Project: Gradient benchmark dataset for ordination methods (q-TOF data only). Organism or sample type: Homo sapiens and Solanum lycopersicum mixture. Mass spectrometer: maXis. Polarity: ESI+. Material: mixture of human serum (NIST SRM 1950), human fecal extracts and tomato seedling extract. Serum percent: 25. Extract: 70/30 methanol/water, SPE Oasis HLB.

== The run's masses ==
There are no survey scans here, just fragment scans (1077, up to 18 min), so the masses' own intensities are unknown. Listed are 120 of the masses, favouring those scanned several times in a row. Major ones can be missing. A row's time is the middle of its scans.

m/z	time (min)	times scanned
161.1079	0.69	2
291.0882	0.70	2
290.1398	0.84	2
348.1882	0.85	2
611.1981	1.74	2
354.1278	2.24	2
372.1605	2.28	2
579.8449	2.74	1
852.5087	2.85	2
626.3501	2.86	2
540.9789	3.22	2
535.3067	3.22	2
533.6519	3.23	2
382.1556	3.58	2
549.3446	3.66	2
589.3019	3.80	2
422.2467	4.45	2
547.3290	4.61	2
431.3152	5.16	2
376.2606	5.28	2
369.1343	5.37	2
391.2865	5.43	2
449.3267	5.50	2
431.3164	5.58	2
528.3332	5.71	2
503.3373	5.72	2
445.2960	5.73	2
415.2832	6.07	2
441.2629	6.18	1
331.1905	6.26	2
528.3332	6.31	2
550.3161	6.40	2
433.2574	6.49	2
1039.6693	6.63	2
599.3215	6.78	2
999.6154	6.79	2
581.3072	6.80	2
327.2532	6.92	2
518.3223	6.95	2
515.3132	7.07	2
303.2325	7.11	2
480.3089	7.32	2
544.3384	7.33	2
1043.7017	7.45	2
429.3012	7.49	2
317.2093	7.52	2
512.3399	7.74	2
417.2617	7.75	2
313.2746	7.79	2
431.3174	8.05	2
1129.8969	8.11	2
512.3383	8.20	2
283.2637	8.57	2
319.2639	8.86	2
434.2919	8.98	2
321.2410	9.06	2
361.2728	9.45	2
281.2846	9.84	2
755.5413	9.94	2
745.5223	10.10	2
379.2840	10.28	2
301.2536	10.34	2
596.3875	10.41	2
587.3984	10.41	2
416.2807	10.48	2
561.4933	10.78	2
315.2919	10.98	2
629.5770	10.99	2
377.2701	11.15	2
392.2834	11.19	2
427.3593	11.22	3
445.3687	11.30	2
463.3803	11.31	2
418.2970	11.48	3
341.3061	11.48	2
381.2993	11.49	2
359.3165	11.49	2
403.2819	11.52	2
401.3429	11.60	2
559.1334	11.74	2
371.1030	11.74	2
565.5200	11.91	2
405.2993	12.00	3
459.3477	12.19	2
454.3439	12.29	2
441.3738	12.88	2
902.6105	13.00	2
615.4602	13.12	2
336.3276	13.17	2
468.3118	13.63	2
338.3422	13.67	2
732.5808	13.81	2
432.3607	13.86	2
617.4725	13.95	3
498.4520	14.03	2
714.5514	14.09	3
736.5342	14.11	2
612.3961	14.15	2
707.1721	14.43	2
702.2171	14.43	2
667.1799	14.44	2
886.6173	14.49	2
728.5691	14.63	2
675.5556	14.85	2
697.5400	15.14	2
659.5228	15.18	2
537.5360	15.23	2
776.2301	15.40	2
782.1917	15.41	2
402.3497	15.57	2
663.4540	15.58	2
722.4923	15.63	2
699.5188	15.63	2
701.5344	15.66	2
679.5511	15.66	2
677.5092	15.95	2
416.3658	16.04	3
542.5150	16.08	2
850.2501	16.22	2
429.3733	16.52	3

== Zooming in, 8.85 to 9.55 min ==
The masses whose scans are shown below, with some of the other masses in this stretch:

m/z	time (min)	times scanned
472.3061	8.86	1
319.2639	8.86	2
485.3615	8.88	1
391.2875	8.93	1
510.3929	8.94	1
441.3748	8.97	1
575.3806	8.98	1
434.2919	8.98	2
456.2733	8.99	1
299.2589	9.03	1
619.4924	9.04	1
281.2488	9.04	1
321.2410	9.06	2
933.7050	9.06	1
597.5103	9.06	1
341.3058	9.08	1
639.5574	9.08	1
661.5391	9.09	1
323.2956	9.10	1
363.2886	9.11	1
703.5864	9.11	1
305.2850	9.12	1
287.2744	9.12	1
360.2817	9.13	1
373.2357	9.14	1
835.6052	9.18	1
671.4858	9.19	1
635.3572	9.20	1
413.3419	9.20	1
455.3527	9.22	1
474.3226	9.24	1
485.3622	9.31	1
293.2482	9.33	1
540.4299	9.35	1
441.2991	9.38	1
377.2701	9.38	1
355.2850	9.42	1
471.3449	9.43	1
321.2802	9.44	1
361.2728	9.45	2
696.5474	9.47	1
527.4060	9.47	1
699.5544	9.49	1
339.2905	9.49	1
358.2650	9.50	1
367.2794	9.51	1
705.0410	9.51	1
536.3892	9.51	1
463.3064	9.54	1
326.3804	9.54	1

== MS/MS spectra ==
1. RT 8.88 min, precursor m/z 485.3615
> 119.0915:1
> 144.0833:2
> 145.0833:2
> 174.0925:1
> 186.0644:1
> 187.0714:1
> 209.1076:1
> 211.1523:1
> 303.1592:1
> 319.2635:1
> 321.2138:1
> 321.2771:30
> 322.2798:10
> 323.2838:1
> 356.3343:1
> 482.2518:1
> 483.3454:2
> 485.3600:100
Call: Likely formula C29H50O4 ([M+Na]+, ion C29H50NaO4+). This ion alone may not settle the call.

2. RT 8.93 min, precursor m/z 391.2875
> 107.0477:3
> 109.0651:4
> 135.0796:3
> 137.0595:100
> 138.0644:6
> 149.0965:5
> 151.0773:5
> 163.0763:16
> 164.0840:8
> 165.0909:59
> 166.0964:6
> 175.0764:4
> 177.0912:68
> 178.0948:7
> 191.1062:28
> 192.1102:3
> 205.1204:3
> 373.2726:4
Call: Likely formula C24H38O4 ([M+H]+, ion C24H39O4+).
Candidates for C24H38O4 [M+H]+, with the chance of each:
Cc1cc(O)cc2c1OC(C)(CCCC(C)CCCC(C)CCC(=O)O)CC2 (in silico): 0.10
other: 0.90

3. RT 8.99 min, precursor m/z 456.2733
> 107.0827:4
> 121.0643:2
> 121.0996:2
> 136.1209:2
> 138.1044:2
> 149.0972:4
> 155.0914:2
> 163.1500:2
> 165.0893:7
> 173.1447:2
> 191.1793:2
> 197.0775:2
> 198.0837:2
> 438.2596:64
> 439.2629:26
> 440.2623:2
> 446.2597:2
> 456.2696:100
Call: Neutral losses: H2O to 438.2596. Best ion formula, uncertain: C25H39NNaO5+. This scan alone may not settle the call.

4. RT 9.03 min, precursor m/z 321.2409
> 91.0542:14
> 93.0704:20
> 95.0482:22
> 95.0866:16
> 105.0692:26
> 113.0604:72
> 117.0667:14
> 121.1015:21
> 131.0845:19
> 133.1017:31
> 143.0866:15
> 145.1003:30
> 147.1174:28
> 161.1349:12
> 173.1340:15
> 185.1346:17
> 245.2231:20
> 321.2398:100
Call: Composition C20H33O3+; not identified further. This scan alone may not settle the call.

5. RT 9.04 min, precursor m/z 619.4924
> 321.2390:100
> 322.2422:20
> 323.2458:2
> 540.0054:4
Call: Best ion formula, uncertain: C36H68NaO6+.

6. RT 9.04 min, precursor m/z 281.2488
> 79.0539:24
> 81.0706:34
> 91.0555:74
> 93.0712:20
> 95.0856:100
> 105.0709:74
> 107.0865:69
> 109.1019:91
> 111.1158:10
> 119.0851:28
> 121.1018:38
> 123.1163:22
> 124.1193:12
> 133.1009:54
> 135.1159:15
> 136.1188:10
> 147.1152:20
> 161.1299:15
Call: Assigned product ions: 109.1019 C8H13+, 95.0856 C7H11+. A weak lead: FA 18:2, C18H32O2, [M+H]+.

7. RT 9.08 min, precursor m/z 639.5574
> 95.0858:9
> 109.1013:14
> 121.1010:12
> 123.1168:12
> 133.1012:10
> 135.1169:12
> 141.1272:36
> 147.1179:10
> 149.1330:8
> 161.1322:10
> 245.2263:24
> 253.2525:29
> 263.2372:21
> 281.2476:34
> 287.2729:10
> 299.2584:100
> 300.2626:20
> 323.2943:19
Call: Small ions: 147.1179 C11H15+, 135.1169 C10H15+, 123.1168 C9H15+, 121.1010 C9H13+, 109.1013 C8H13+. Tentative formulas, best first: C39H75O6+, score 0.65. If right, neutral C39H74O6, [M+H]+. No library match.

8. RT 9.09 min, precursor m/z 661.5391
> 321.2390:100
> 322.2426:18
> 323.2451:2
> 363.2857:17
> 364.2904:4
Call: Tentative formulas, best first: C36H73N2O8+, score 0.21. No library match.

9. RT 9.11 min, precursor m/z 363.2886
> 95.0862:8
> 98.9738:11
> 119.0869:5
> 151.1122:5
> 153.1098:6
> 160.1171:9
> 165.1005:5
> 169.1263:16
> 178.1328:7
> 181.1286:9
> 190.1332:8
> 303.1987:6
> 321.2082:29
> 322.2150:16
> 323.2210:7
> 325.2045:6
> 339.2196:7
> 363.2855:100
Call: Composition C21H40NaO3+; not identified further. This ion alone may not settle the call.

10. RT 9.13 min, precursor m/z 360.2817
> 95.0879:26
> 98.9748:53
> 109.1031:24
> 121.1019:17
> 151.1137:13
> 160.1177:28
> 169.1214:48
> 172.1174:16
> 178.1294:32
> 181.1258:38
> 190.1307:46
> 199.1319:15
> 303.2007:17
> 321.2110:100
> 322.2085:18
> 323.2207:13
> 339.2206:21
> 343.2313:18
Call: Small ions: 121.1019 C9H13+. No confident formula. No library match.

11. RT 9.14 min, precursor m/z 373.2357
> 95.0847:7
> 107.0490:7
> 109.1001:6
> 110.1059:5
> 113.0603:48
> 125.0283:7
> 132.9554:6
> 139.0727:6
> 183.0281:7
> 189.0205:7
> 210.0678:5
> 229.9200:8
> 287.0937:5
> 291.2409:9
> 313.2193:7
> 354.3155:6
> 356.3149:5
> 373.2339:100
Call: Best ion formula, uncertain: C21H34NaO4+.

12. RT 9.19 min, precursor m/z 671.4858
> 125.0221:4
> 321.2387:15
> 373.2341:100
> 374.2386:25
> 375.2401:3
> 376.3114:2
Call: Tentative formulas, best first: C36H67N2O9+, score 0.12. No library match.

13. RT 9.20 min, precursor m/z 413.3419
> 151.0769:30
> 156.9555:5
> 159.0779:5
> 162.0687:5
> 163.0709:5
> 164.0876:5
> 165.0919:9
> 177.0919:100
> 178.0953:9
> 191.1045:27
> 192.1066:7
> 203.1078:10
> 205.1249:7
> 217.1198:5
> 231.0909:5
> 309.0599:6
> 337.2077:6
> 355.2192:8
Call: Best ion formula, uncertain: C28H45O2+. This scan alone may not settle the call.
Candidates for C28H44O2 [M+H]+, with the chance of each:
CC(C)=CCCC(C)CCCC(C)=CCCC1(C)CCc2cc(O)c(C)c(C)c2O1: 0.14
CC(=CCCC1(C)CCc2c(C)c(O)cc(C)c2O1)CCC=C(C)CCCC(C)C: 0.08
other: 0.78

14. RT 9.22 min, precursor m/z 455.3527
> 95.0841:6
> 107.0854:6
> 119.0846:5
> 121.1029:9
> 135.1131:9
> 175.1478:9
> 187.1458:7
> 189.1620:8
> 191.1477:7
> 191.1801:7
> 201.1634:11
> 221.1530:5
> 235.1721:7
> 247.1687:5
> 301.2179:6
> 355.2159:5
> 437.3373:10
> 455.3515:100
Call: Fragment formulas: 201.1634 C15H21+, 175.1478 C13H19+. Composition C30H47O3+; not identified further.

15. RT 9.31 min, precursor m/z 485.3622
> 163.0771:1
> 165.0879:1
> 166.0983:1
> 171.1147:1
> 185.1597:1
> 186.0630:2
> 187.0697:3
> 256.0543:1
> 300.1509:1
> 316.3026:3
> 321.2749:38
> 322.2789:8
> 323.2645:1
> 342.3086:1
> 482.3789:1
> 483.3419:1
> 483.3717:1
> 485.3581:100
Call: Best ion formula, uncertain: C29H50NaO4+. This ion alone may not settle the call.

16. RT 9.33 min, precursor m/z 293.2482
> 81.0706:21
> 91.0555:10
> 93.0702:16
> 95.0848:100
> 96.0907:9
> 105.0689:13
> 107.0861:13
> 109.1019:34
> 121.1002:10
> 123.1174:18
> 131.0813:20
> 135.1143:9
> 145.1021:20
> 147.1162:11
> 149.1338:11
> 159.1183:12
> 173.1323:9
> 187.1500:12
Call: Likely formula C19H32O2 ([M+H]+, ion C19H33O2+).

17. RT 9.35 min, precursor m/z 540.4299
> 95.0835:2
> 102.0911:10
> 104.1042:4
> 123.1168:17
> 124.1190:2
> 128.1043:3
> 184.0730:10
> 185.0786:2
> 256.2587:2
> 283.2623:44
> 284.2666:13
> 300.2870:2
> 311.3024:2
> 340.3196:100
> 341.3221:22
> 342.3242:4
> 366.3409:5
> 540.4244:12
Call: Fragments: 340.3196 C21H42NO2+, 283.2623 C18H35O2+. Likely formula C31H57NO6 ([M+H]+, ion C31H58NO6+). Class: Fatty Acyls.
Candidates for C31H57NO6 [M+H]+, with the chance of each:
CCCCCCCCCCCCCCCC(=O)OCCN1C(C)(C)CC(OC(=O)CCC(=O)O)CC1(C)C (in silico): 0.23
other: 0.77

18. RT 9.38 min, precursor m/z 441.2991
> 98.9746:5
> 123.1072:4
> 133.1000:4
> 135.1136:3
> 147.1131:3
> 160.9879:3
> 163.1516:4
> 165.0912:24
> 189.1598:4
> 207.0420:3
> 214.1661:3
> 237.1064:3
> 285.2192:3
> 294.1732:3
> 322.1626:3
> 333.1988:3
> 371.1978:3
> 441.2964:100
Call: Best ion formula, uncertain: C26H42NaO4+. This scan alone may not settle the call.

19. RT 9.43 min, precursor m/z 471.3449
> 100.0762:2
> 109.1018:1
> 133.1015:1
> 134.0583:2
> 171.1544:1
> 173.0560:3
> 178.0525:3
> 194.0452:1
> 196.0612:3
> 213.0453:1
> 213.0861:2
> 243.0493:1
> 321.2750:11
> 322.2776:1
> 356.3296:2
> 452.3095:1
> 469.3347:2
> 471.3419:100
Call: Best ion formula, uncertain: C28H48NaO4+. This scan alone may not settle the call.

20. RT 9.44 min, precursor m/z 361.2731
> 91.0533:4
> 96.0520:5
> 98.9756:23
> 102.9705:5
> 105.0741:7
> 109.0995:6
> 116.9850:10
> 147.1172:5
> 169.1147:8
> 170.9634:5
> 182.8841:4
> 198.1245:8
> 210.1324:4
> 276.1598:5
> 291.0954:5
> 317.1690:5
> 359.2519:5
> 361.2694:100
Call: Composition C21H38NaO3+; not identified further. This ion alone may not settle the call.

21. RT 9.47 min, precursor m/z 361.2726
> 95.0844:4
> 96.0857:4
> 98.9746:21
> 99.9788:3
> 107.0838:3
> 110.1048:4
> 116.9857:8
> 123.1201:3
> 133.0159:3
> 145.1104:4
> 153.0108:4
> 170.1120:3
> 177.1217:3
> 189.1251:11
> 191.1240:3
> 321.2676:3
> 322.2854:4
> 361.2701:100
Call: Composition C21H38NaO3+; not identified further. This ion alone may not settle the call.

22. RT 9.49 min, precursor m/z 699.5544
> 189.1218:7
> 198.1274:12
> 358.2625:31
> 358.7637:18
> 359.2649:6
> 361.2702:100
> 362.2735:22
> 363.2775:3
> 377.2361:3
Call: Best ion formula, uncertain: C42H76NaO6+.

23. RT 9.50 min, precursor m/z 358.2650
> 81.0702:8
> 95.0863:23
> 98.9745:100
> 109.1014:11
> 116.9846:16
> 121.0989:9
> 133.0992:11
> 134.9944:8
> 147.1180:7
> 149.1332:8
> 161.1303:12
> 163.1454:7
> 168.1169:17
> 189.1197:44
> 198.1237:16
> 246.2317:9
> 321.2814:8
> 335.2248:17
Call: Small ions: 149.1332 C11H17+, 147.1180 C11H15+, 109.1014 C8H13+, 95.0863 C7H11+, 81.0702 C6H9+. No confident formula. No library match.

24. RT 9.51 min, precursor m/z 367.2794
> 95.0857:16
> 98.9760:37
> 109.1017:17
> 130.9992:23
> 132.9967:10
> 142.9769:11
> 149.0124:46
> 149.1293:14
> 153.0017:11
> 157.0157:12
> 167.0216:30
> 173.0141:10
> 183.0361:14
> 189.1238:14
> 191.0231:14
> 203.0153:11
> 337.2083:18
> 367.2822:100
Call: Small ions: 109.1017 C8H13+, 95.0857 C7H11+. No confident formula. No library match.

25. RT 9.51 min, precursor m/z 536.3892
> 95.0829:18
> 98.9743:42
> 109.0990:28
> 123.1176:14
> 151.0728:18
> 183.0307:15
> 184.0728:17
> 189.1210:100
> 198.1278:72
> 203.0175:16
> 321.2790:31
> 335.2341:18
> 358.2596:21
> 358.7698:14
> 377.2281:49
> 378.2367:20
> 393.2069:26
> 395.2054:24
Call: Small ions: 123.1176 C9H15+. No confident formula. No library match.

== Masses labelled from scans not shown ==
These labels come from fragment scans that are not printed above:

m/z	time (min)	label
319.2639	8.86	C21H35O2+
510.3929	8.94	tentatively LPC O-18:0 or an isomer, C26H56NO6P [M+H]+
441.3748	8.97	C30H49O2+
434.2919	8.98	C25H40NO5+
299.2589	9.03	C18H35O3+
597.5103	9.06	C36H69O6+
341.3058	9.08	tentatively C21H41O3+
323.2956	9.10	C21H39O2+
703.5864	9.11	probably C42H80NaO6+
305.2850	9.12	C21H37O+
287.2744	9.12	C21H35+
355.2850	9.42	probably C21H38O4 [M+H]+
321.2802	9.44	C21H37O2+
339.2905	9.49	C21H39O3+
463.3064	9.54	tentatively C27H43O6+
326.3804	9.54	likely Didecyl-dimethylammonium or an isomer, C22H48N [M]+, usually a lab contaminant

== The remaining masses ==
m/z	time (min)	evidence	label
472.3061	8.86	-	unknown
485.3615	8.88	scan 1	probably C29H50O4 [M+Na]+
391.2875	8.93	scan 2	probably C24H38O4 [M+H]+
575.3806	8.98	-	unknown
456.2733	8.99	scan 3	tentatively C25H39NNaO5+
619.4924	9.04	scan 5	tentatively C36H68NaO6+
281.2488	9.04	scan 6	tentatively FA 18:2, C18H32O2 [M+H]+
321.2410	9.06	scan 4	probably C20H33O3+
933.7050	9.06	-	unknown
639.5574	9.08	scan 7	unknown
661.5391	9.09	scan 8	unknown
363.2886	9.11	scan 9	probably C21H40NaO3+
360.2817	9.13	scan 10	unknown
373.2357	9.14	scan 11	tentatively C21H34NaO4+
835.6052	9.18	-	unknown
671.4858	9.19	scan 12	unknown
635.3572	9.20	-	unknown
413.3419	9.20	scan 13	tentatively C28H45O2+
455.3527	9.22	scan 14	probably C30H47O3+
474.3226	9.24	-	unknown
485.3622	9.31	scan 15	tentatively C29H50NaO4+
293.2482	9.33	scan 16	probably C19H32O2 [M+H]+
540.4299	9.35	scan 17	probably C31H57NO6 [M+H]+
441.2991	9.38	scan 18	tentatively C26H42NaO4+
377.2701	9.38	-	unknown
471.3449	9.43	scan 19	tentatively C28H48NaO4+
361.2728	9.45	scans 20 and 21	probably C21H38NaO3+
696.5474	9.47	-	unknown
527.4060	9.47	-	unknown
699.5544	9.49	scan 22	tentatively C42H76NaO6+
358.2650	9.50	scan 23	unknown
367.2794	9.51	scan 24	unknown
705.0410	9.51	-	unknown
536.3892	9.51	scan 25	unknown